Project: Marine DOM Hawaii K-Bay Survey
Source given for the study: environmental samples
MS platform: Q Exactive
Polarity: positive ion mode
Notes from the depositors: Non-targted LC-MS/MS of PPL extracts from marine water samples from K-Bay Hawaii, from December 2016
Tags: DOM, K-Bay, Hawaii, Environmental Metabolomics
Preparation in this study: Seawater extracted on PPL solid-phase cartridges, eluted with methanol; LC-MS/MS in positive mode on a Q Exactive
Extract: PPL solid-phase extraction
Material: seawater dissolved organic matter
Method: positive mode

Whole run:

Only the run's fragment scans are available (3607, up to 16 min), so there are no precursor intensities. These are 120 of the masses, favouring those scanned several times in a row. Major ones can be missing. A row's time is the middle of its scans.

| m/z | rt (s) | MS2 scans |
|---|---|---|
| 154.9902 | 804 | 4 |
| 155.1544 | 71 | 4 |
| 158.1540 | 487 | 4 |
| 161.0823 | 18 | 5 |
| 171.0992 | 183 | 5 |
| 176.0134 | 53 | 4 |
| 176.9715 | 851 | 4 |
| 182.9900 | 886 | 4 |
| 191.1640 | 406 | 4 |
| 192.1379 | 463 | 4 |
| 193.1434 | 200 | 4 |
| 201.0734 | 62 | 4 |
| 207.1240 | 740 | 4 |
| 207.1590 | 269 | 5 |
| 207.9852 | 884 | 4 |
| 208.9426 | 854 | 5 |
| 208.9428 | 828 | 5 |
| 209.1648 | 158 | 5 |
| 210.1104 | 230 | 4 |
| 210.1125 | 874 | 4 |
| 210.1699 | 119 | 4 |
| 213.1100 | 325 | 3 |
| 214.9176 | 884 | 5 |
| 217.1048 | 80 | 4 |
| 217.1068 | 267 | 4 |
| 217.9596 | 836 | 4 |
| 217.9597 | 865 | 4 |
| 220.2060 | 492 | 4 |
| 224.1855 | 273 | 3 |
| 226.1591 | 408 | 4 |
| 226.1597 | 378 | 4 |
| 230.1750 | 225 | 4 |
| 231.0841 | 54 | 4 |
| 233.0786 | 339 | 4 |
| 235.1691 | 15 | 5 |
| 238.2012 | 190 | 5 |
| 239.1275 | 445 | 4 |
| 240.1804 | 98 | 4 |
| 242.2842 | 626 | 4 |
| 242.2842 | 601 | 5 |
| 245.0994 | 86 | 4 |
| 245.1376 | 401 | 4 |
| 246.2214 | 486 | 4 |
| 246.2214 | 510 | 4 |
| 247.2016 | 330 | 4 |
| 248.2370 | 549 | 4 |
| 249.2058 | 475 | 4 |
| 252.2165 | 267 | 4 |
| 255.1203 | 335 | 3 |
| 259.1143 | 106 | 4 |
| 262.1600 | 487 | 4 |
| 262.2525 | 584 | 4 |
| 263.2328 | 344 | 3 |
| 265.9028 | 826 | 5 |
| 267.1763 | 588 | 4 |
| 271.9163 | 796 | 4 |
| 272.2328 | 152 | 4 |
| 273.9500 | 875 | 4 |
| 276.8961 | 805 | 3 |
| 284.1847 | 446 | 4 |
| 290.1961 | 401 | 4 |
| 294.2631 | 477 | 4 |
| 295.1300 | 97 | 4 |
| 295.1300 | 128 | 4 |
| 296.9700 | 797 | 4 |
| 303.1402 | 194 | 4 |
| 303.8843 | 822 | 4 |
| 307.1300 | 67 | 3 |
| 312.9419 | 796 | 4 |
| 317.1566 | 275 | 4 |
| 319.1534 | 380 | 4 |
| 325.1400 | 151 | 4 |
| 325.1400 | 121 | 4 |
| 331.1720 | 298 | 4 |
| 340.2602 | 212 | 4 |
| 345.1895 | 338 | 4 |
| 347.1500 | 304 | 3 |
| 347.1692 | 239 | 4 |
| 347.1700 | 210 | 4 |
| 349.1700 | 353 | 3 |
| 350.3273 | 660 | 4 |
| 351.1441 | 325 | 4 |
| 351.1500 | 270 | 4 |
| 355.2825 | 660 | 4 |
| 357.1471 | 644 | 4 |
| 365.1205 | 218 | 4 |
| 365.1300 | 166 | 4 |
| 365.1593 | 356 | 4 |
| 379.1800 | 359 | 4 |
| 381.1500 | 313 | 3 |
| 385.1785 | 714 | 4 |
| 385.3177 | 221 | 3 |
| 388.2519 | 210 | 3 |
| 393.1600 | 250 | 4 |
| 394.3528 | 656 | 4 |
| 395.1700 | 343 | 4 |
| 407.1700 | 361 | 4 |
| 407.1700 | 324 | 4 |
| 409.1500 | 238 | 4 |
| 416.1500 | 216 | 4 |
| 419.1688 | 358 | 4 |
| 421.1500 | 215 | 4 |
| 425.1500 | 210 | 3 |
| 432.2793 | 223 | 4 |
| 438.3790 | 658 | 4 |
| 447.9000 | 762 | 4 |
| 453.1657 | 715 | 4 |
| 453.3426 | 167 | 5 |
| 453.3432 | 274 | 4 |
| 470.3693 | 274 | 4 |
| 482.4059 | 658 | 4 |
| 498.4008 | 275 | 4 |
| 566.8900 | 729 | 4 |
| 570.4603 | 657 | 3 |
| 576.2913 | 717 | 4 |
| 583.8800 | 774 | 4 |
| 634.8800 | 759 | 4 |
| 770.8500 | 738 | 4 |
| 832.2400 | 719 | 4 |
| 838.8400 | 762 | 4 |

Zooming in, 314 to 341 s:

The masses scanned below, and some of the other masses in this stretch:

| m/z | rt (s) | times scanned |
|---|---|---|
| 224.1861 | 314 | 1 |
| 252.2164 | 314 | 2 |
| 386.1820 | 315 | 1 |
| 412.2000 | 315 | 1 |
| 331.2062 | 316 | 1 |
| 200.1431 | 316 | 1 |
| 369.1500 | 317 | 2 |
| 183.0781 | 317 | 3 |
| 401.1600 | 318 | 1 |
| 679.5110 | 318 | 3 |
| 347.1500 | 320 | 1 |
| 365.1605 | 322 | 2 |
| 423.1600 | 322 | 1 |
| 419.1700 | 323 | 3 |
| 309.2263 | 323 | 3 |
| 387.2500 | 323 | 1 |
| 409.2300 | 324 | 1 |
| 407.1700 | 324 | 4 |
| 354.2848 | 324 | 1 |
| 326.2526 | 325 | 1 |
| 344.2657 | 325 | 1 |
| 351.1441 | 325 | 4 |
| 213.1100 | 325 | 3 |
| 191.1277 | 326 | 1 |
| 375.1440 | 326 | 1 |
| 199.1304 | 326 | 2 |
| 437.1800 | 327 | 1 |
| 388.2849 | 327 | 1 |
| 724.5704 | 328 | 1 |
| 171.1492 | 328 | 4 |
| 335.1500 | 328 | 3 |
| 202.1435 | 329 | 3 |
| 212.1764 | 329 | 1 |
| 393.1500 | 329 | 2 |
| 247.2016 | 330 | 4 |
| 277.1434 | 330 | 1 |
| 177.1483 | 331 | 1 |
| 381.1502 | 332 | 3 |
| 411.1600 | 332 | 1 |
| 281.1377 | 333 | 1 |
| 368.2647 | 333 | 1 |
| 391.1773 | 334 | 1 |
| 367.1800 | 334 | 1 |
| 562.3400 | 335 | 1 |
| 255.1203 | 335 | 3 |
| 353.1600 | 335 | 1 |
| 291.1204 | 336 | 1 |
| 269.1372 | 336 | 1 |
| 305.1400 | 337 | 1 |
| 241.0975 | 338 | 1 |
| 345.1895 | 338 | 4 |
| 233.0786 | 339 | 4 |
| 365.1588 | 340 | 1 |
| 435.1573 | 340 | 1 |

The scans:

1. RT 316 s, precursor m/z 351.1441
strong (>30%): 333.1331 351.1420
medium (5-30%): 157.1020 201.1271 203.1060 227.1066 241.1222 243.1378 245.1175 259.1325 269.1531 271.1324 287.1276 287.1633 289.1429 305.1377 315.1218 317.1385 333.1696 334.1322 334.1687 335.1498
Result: Likely formula C18H22O7 ([M+H]+, ion C18H23O7+).
Peaks:
157.1020 C12H13+
201.1271 C14H17O+
203.1060 C13H15O2+
227.1066 C15H15O2+
241.1222 C16H17O2+
243.1378 C16H19O2+
245.1175 C15H17O3+
259.1325 C16H19O3+ loss of C2H4O4
271.1324 C17H19O3+ loss of CH4O4
287.1276 C17H19O4+ loss of CH2O2 + H2O
289.1429 C17H21O4+ loss of CH2O3
305.1377 C17H21O5+ loss of CH2O2
315.1218 C18H19O5+ loss of 2 H2O
333.1331 C18H21O6+ loss of H2O
351.1420 C18H23O7+ (precursor)

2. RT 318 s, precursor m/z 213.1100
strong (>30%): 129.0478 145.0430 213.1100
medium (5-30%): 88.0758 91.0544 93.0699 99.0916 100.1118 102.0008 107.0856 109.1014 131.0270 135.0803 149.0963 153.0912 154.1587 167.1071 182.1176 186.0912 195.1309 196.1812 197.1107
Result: Low-mass fragments fit 88.0758 C4H10NO+. No confident formula. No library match.

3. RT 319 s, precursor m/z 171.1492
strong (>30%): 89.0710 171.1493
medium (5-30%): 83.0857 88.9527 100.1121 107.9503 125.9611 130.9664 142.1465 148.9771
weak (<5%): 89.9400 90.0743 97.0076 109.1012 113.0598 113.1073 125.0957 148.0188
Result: Likely formula C9H18N2O ([M+H]+, ion C9H19N2O+).
Structure candidates for C9H18N2O [M+H]+, most likely first:
1-Cyclohexyl-3-ethylurea, CCNC(=O)NC1CCCCC1, p=0.12
other, p=0.88
Peaks:
83.0857 C6H11+ loss of C3H8N2O
89.0710 C3H9N2O+ loss of C6H10
100.1121 C6H14N+ loss of C3H5NO
109.1012 C8H13+ loss of CH6N2O
113.1073 C6H13N2+ loss of C3H6O
171.1493 C9H19N2O+ (precursor)

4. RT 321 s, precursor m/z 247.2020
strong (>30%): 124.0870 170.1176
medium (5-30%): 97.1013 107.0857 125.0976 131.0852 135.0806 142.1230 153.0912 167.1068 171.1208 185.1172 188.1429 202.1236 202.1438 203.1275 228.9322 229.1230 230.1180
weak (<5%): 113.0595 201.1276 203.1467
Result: Tentative composition C12H27N2O3+.
Peaks:
97.1013 C7H13+
107.0857 C8H11+
113.0595 C6H9O2+
131.0852 C10H11+
135.0806 C9H11O+
142.1230 C8H16NO+
170.1176 C9H16NO2+
202.1438 C10H20NO3+ loss of C2H7N

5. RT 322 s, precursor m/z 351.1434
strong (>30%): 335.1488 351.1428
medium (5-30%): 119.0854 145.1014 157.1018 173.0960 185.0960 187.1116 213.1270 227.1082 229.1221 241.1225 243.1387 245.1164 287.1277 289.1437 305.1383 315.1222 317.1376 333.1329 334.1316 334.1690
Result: Likely formula C18H22O7 ([M+H]+, ion C18H23O7+).
Peaks:
119.0854 C9H11+
145.1014 C11H13+
157.1018 C12H13+
173.0960 C12H13O+
185.0960 C13H13O+
187.1116 C13H15O+
213.1270 C15H17O+
227.1082 C15H15O2+
229.1221 C15H17O2+
241.1225 C16H17O2+
243.1387 C16H19O2+
245.1164 C15H17O3+
287.1277 C17H19O4+ loss of CH2O2 + H2O
289.1437 C17H21O4+ loss of CH2O3
305.1383 C17H21O5+ loss of CH2O2
315.1222 C18H19O5+ loss of 2 H2O
333.1329 C18H21O6+ loss of H2O
351.1428 C18H23O7+ (precursor)

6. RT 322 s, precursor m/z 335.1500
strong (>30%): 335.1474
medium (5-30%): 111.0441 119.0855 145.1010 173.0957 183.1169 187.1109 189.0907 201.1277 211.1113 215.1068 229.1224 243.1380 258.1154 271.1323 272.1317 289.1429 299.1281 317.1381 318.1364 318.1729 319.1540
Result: Likely formula C18H22O6 ([M+H]+, ion C18H23O6+).
Peaks:
111.0441 C6H7O2+
119.0855 C9H11+
145.1010 C11H13+
173.0957 C12H13O+
183.1169 C14H15+
187.1109 C13H15O+
189.0907 C12H13O2+
201.1277 C14H17O+
211.1113 C15H15O+
215.1068 C14H15O2+
229.1224 C15H17O2+
243.1380 C16H19O2+ loss of C2H4O4
271.1323 C17H19O3+ loss of CH2O2 + H2O
289.1429 C17H21O4+ loss of CH2O2
299.1281 C18H19O4+ loss of 2 H2O
317.1381 C18H21O5+ loss of H2O
335.1474 C18H23O6+ (precursor)

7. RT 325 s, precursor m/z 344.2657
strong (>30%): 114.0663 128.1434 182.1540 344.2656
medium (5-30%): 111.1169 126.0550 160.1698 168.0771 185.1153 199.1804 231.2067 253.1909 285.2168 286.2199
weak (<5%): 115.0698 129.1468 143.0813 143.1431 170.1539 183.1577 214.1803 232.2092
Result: Low-mass fragments fit 160.1698 C9H22NO+, 128.1434 C8H18N+, 111.1169 C8H15+. No confident formula. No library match.

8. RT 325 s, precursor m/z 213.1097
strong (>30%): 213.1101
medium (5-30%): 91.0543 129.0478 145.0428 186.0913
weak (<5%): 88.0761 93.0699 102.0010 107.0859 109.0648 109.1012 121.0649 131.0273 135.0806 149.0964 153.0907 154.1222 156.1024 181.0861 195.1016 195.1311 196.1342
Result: Low-mass fragments fit 156.1024 C8H14NO2+, 88.0761 C4H10NO+. No confident formula. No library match.

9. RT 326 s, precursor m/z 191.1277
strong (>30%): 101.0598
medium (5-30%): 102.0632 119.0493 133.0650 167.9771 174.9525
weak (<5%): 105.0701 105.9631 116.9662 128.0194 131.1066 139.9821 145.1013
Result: Likely formula C9H18O4 ([M+H]+, ion C9H19O4+).
Structure candidates for C9H18O4 [M+H]+, most likely first:
1-(1-methoxypropan-2-yloxy)propan-2-yl acetate, COCC(C)OCC(C)OC(C)=O, p=0.16
other, p=0.84
Peaks:
101.0598 C5H9O2+ loss of C4H10O2

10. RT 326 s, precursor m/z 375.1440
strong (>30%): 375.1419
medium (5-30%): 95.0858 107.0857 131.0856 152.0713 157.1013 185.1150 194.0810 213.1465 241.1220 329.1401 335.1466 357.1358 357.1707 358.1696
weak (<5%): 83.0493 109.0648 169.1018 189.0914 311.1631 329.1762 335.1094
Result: Likely formula C20H22O7 ([M+H]+, ion C20H23O7+).
Structure candidates for C20H22O7 [M+H]+, most likely first:
Saudin, CC1C(=O)OC23CCC4(C)C(=O)OCC45OC(c4ccoc4)(CC1C25C)O3, p=0.29
other, p=0.71
Peaks:
83.0493 C5H7O+
95.0858 C7H11+
107.0857 C8H11+
109.0648 C7H9O+
131.0856 C10H11+
157.1013 C12H13+
169.1018 C13H13+
189.0914 C12H13O2+
241.1220 C16H17O2+
329.1401 C19H21O5+ loss of CH2O2
357.1358 C20H21O6+ loss of H2O
375.1419 C20H23O7+ (precursor)

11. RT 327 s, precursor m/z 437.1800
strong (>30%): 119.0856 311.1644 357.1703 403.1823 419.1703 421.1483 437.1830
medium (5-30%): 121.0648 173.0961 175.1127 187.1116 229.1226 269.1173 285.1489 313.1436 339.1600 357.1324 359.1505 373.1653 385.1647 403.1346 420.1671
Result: Tentative composition C22H29O9+.
Peaks:
119.0856 C9H11+
121.0648 C8H9O+
173.0961 C12H13O+
175.1127 C12H15O+
187.1116 C13H15O+
229.1226 C15H17O2+
269.1173 C17H17O3+
285.1489 C18H21O3+
311.1644 C20H23O3+
313.1436 C19H21O4+
339.1600 C21H23O4+
357.1324 C20H21O6+
357.1703 C21H25O5+ loss of CH4O4
359.1505 C20H23O6+ loss of C2H6O3
373.1653 C21H25O6+ loss of CH2O2 + H2O
419.1703 C22H27O8+ loss of H2O
421.1483 C21H25O9+ loss of CH4
437.1830 C22H29O9+ (precursor)

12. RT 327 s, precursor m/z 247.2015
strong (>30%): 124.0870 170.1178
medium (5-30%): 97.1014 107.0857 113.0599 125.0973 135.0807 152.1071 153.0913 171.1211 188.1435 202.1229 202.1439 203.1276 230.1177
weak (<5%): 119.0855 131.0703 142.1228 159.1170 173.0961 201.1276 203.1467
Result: Mass differences fit C2H7N to 202.1439. Low-mass fragments fit 97.1014 C7H13+. No confident formula. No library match.

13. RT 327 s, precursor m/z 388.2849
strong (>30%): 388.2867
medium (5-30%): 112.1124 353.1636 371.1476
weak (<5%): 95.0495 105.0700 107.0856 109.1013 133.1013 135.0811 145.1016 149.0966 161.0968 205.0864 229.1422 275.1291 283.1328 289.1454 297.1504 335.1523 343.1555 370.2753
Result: Tentative composition C24H38NO3+.
Peaks:
95.0495 C6H7O+
105.0700 C8H9+
107.0856 C8H11+
109.1013 C8H13+
112.1124 C7H14N+
133.1013 C10H13+
135.0811 C9H11O+
145.1016 C11H13+
149.0966 C10H13O+
161.0968 C11H13O+
205.0864 C12H13O3+
370.2753 C24H36NO2+ loss of H2O
388.2867 C24H38NO3+ (precursor)

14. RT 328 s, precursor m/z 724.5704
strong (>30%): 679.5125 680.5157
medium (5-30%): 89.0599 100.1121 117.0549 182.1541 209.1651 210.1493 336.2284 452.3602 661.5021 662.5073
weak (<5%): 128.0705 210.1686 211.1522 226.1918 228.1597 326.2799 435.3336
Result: Mass differences fit C2H7N to 679.5125. Low-mass fragments fit 117.0549 C5H9O3+, 100.1121 C6H14N+, 89.0599 C4H9O2+. No confident formula. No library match.

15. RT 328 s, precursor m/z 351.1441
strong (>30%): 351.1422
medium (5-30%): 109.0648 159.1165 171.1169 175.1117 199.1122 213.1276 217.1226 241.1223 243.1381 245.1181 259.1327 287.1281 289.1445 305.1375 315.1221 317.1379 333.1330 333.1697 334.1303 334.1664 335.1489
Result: Likely formula C18H22O7 ([M+H]+, ion C18H23O7+).
Peaks:
109.0648 C7H9O+
159.1165 C12H15+
171.1169 C13H15+
175.1117 C12H15O+
199.1122 C14H15O+
213.1276 C15H17O+
217.1226 C14H17O2+
241.1223 C16H17O2+
243.1381 C16H19O2+
245.1181 C15H17O3+
259.1327 C16H19O3+ loss of C2H4O4
287.1281 C17H19O4+ loss of CH2O2 + H2O
289.1445 C17H21O4+ loss of CH2O3
305.1375 C17H21O5+ loss of CH2O2
315.1221 C18H19O5+ loss of 2 H2O
333.1330 C18H21O6+ loss of H2O
351.1422 C18H23O7+ (precursor)

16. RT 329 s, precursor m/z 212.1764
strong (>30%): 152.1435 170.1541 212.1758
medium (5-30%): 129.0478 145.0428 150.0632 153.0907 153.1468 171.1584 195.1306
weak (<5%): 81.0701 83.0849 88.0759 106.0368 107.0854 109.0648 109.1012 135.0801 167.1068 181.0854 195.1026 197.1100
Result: Likely formula C11H21N3O ([M+H]+, ion C11H22N3O+). This scan alone may not settle the call.
Peaks:
88.0759 C4H10NO+
152.1435 C10H18N+ loss of CH4N2O
170.1541 C10H20NO+ loss of CH2N2
212.1758 C11H22N3O+ (precursor)

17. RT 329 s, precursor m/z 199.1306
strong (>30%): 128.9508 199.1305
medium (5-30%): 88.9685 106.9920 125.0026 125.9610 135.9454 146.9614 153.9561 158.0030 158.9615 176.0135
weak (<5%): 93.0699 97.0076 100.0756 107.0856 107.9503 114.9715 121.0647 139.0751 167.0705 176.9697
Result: No confident formula. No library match.

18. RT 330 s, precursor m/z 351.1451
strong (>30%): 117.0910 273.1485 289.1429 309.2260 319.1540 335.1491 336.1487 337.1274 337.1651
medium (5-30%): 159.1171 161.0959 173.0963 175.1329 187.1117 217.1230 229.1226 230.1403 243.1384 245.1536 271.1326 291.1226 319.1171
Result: Tentative composition C18H23O7+. This scan alone may not settle the call.
Peaks:
117.0910 C6H13O2+
159.1171 C12H15+
161.0959 C11H13O+
173.0963 C12H13O+
187.1117 C13H15O+
217.1230 C14H17O2+
229.1226 C15H17O2+
243.1384 C16H19O2+
245.1536 C16H21O2+
271.1326 C17H19O3+ loss of CH4O4
273.1485 C17H21O3+ loss of CH2O4
289.1429 C17H21O4+ loss of CH2O3
291.1226 C16H19O5+ loss of C2H4O2
319.1171 C17H19O6+ loss of CH4O
337.1274 C17H21O7+ loss of CH2

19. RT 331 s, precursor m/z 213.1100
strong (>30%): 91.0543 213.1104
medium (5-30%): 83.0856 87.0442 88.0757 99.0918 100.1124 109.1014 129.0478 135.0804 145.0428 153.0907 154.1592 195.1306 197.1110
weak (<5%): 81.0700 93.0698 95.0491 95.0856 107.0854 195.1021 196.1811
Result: Elutes with scan 9, and the two masses fit one molecule, C9H18O4, as [M+H]+ there and [M+Na]+ here. Without that clue: Low-mass fragments fit 88.0757 C4H10NO+, 87.0442 C4H7O2+, 83.0856 C6H11+. No confident formula. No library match.

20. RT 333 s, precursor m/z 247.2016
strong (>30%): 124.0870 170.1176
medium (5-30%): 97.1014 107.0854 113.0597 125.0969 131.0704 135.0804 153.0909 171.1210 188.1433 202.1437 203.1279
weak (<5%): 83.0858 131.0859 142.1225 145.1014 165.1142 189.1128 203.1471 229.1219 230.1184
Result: Tentative composition C12H27N2O3+.
Peaks:
97.1014 C7H13+
107.0854 C8H11+
113.0597 C6H9O2+
125.0969 C8H13O+
131.0704 C6H11O3+
135.0804 C9H11O+
142.1225 C8H16NO+
170.1176 C9H16NO2+
202.1437 C10H20NO3+ loss of C2H7N

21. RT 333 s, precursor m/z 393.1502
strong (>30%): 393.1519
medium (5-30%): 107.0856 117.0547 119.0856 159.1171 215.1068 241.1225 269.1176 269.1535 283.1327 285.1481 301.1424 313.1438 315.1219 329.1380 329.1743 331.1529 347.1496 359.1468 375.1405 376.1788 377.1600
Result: Reads as metal adduct ion.

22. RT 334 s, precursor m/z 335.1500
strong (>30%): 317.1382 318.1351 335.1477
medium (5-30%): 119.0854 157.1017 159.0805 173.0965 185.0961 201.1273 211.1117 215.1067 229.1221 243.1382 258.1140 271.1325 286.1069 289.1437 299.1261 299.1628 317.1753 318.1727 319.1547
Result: Tentative composition C18H23O6+.
Peaks:
119.0854 C9H11+
157.1017 C12H13+
159.0805 C11H11O+
173.0965 C12H13O+
185.0961 C13H13O+
201.1273 C14H17O+
211.1117 C15H15O+
215.1067 C14H15O2+
229.1221 C15H17O2+
243.1382 C16H19O2+ loss of C2H4O4
271.1325 C17H19O3+ loss of CH2O2 + H2O
289.1437 C17H21O4+ loss of CH2O2
299.1261 C18H19O4+ loss of 2 H2O
317.1382 C18H21O5+ loss of H2O
335.1477 C18H23O6+ (precursor)

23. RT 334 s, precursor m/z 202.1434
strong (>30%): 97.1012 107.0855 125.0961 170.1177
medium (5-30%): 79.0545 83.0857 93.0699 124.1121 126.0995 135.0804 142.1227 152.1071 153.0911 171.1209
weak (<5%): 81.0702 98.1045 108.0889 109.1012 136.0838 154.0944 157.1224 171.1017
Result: Likely formula C10H19NO3 ([M+H]+, ion C10H20NO3+). Likely class: Fatty Acyls.
Structure candidates for C10H19NO3 [M+H]+, most likely first:
methyl 9-amino-9-oxononanoate, COC(=O)CCCCCCCC(N)=O, p=0.42
10-amino-10-oxodecanoic acid, NC(=O)CCCCCCCCC(=O)O, p=0.03
8-amino-3,6-dimethyl-8-oxooctanoic acid, CC(CCC(C)CC(=O)O)CC(N)=O, p=0.03
other, p=0.52
Peaks:
79.0545 C6H7+
83.0857 C6H11+
93.0699 C7H9+
97.1012 C7H13+
107.0855 C8H11+
124.1121 C8H14N+ loss of C2H6O3
125.0961 C8H13O+ loss of C2H7NO2
135.0804 C9H11O+
142.1227 C8H16NO+ loss of C2H4O2
152.1071 C9H14NO+
153.0911 C9H13O2+
170.1177 C9H16NO2+ loss of CH4O

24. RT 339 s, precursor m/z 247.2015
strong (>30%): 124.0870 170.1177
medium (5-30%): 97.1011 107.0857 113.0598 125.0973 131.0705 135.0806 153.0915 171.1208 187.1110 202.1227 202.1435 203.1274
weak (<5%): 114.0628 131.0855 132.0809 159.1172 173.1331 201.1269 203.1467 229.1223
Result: Mass differences fit C2H7N to 202.1435. Low-mass fragments fit 97.1011 C7H13+. No confident formula. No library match.

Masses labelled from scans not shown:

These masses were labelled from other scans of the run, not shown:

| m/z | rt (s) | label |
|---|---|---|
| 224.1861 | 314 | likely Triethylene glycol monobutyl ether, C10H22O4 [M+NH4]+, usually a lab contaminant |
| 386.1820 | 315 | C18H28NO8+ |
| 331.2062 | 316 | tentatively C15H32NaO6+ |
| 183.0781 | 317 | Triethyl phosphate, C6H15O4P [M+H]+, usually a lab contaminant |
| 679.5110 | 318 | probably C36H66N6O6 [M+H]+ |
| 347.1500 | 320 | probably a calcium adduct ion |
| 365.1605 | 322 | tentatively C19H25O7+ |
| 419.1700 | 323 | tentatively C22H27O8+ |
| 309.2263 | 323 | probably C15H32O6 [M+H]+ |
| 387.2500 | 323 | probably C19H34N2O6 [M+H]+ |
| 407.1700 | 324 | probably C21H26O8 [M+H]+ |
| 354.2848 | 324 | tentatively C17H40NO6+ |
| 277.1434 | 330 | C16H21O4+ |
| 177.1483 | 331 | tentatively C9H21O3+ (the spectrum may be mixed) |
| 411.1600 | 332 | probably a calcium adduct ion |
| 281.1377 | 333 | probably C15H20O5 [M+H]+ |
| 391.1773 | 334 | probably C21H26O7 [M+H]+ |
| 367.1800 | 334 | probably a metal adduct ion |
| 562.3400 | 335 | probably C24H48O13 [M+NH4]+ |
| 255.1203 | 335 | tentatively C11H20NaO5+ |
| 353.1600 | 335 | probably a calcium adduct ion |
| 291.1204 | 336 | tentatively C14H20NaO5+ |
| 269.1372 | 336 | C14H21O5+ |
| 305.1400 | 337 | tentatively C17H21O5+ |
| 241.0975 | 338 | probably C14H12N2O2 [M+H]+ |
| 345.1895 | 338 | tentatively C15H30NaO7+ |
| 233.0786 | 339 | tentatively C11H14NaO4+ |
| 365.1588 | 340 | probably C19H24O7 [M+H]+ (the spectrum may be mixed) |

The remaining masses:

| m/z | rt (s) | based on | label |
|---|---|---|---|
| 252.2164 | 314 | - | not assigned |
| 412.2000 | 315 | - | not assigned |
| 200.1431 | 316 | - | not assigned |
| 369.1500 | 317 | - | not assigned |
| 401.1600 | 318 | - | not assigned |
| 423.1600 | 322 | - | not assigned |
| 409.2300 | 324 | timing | probably [M+Na]+ of the molecule that gives 387.2500 (C19H34N2O6) |
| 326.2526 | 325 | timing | probably [M+NH4]+ of the molecule that gives 309.2263 (C15H32O6) |
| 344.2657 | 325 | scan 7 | not assigned |
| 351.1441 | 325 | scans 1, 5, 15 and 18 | probably C18H22O7 [M+H]+ |
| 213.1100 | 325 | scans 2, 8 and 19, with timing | probably [M+Na]+ of the molecule that gives 191.1277 (C9H18O4) |
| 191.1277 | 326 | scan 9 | probably C9H18O4 [M+H]+ |
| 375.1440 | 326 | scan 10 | probably C20H22O7 [M+H]+ |
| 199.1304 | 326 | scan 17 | not assigned |
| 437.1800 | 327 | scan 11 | tentatively C22H29O9+ |
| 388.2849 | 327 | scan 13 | tentatively C24H38NO3+ |
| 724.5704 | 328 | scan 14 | not assigned |
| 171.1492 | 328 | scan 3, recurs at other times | probably C9H18N2O [M+H]+ (perhaps background, or a peak's tail) |
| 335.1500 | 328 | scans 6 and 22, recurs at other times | probably C18H22O6 [M+H]+ (perhaps background, or a peak's tail) |
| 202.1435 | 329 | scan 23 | probably C10H19NO3 [M+H]+ |
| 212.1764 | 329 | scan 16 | probably C11H21N3O [M+H]+ |
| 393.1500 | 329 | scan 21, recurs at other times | probably a metal adduct ion (perhaps background, or a peak's tail) |
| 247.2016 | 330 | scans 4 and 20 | tentatively C12H27N2O3+ |
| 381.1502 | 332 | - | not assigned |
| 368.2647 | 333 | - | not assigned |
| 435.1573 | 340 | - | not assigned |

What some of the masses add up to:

- At 323 s, 2 masses probably come from one molecule, C15H32O6: 309.2263 [M+H]+ and 326.2526 [M+NH4]+.
- At 323 s, 2 masses probably come from one molecule, C19H34N2O6: 387.2500 [M+H]+ and 409.2300 [M+Na]+.
- At 326 s, 2 masses probably come from one molecule, C9H18O4: 191.1277 [M+H]+ and 213.1100 [M+Na]+.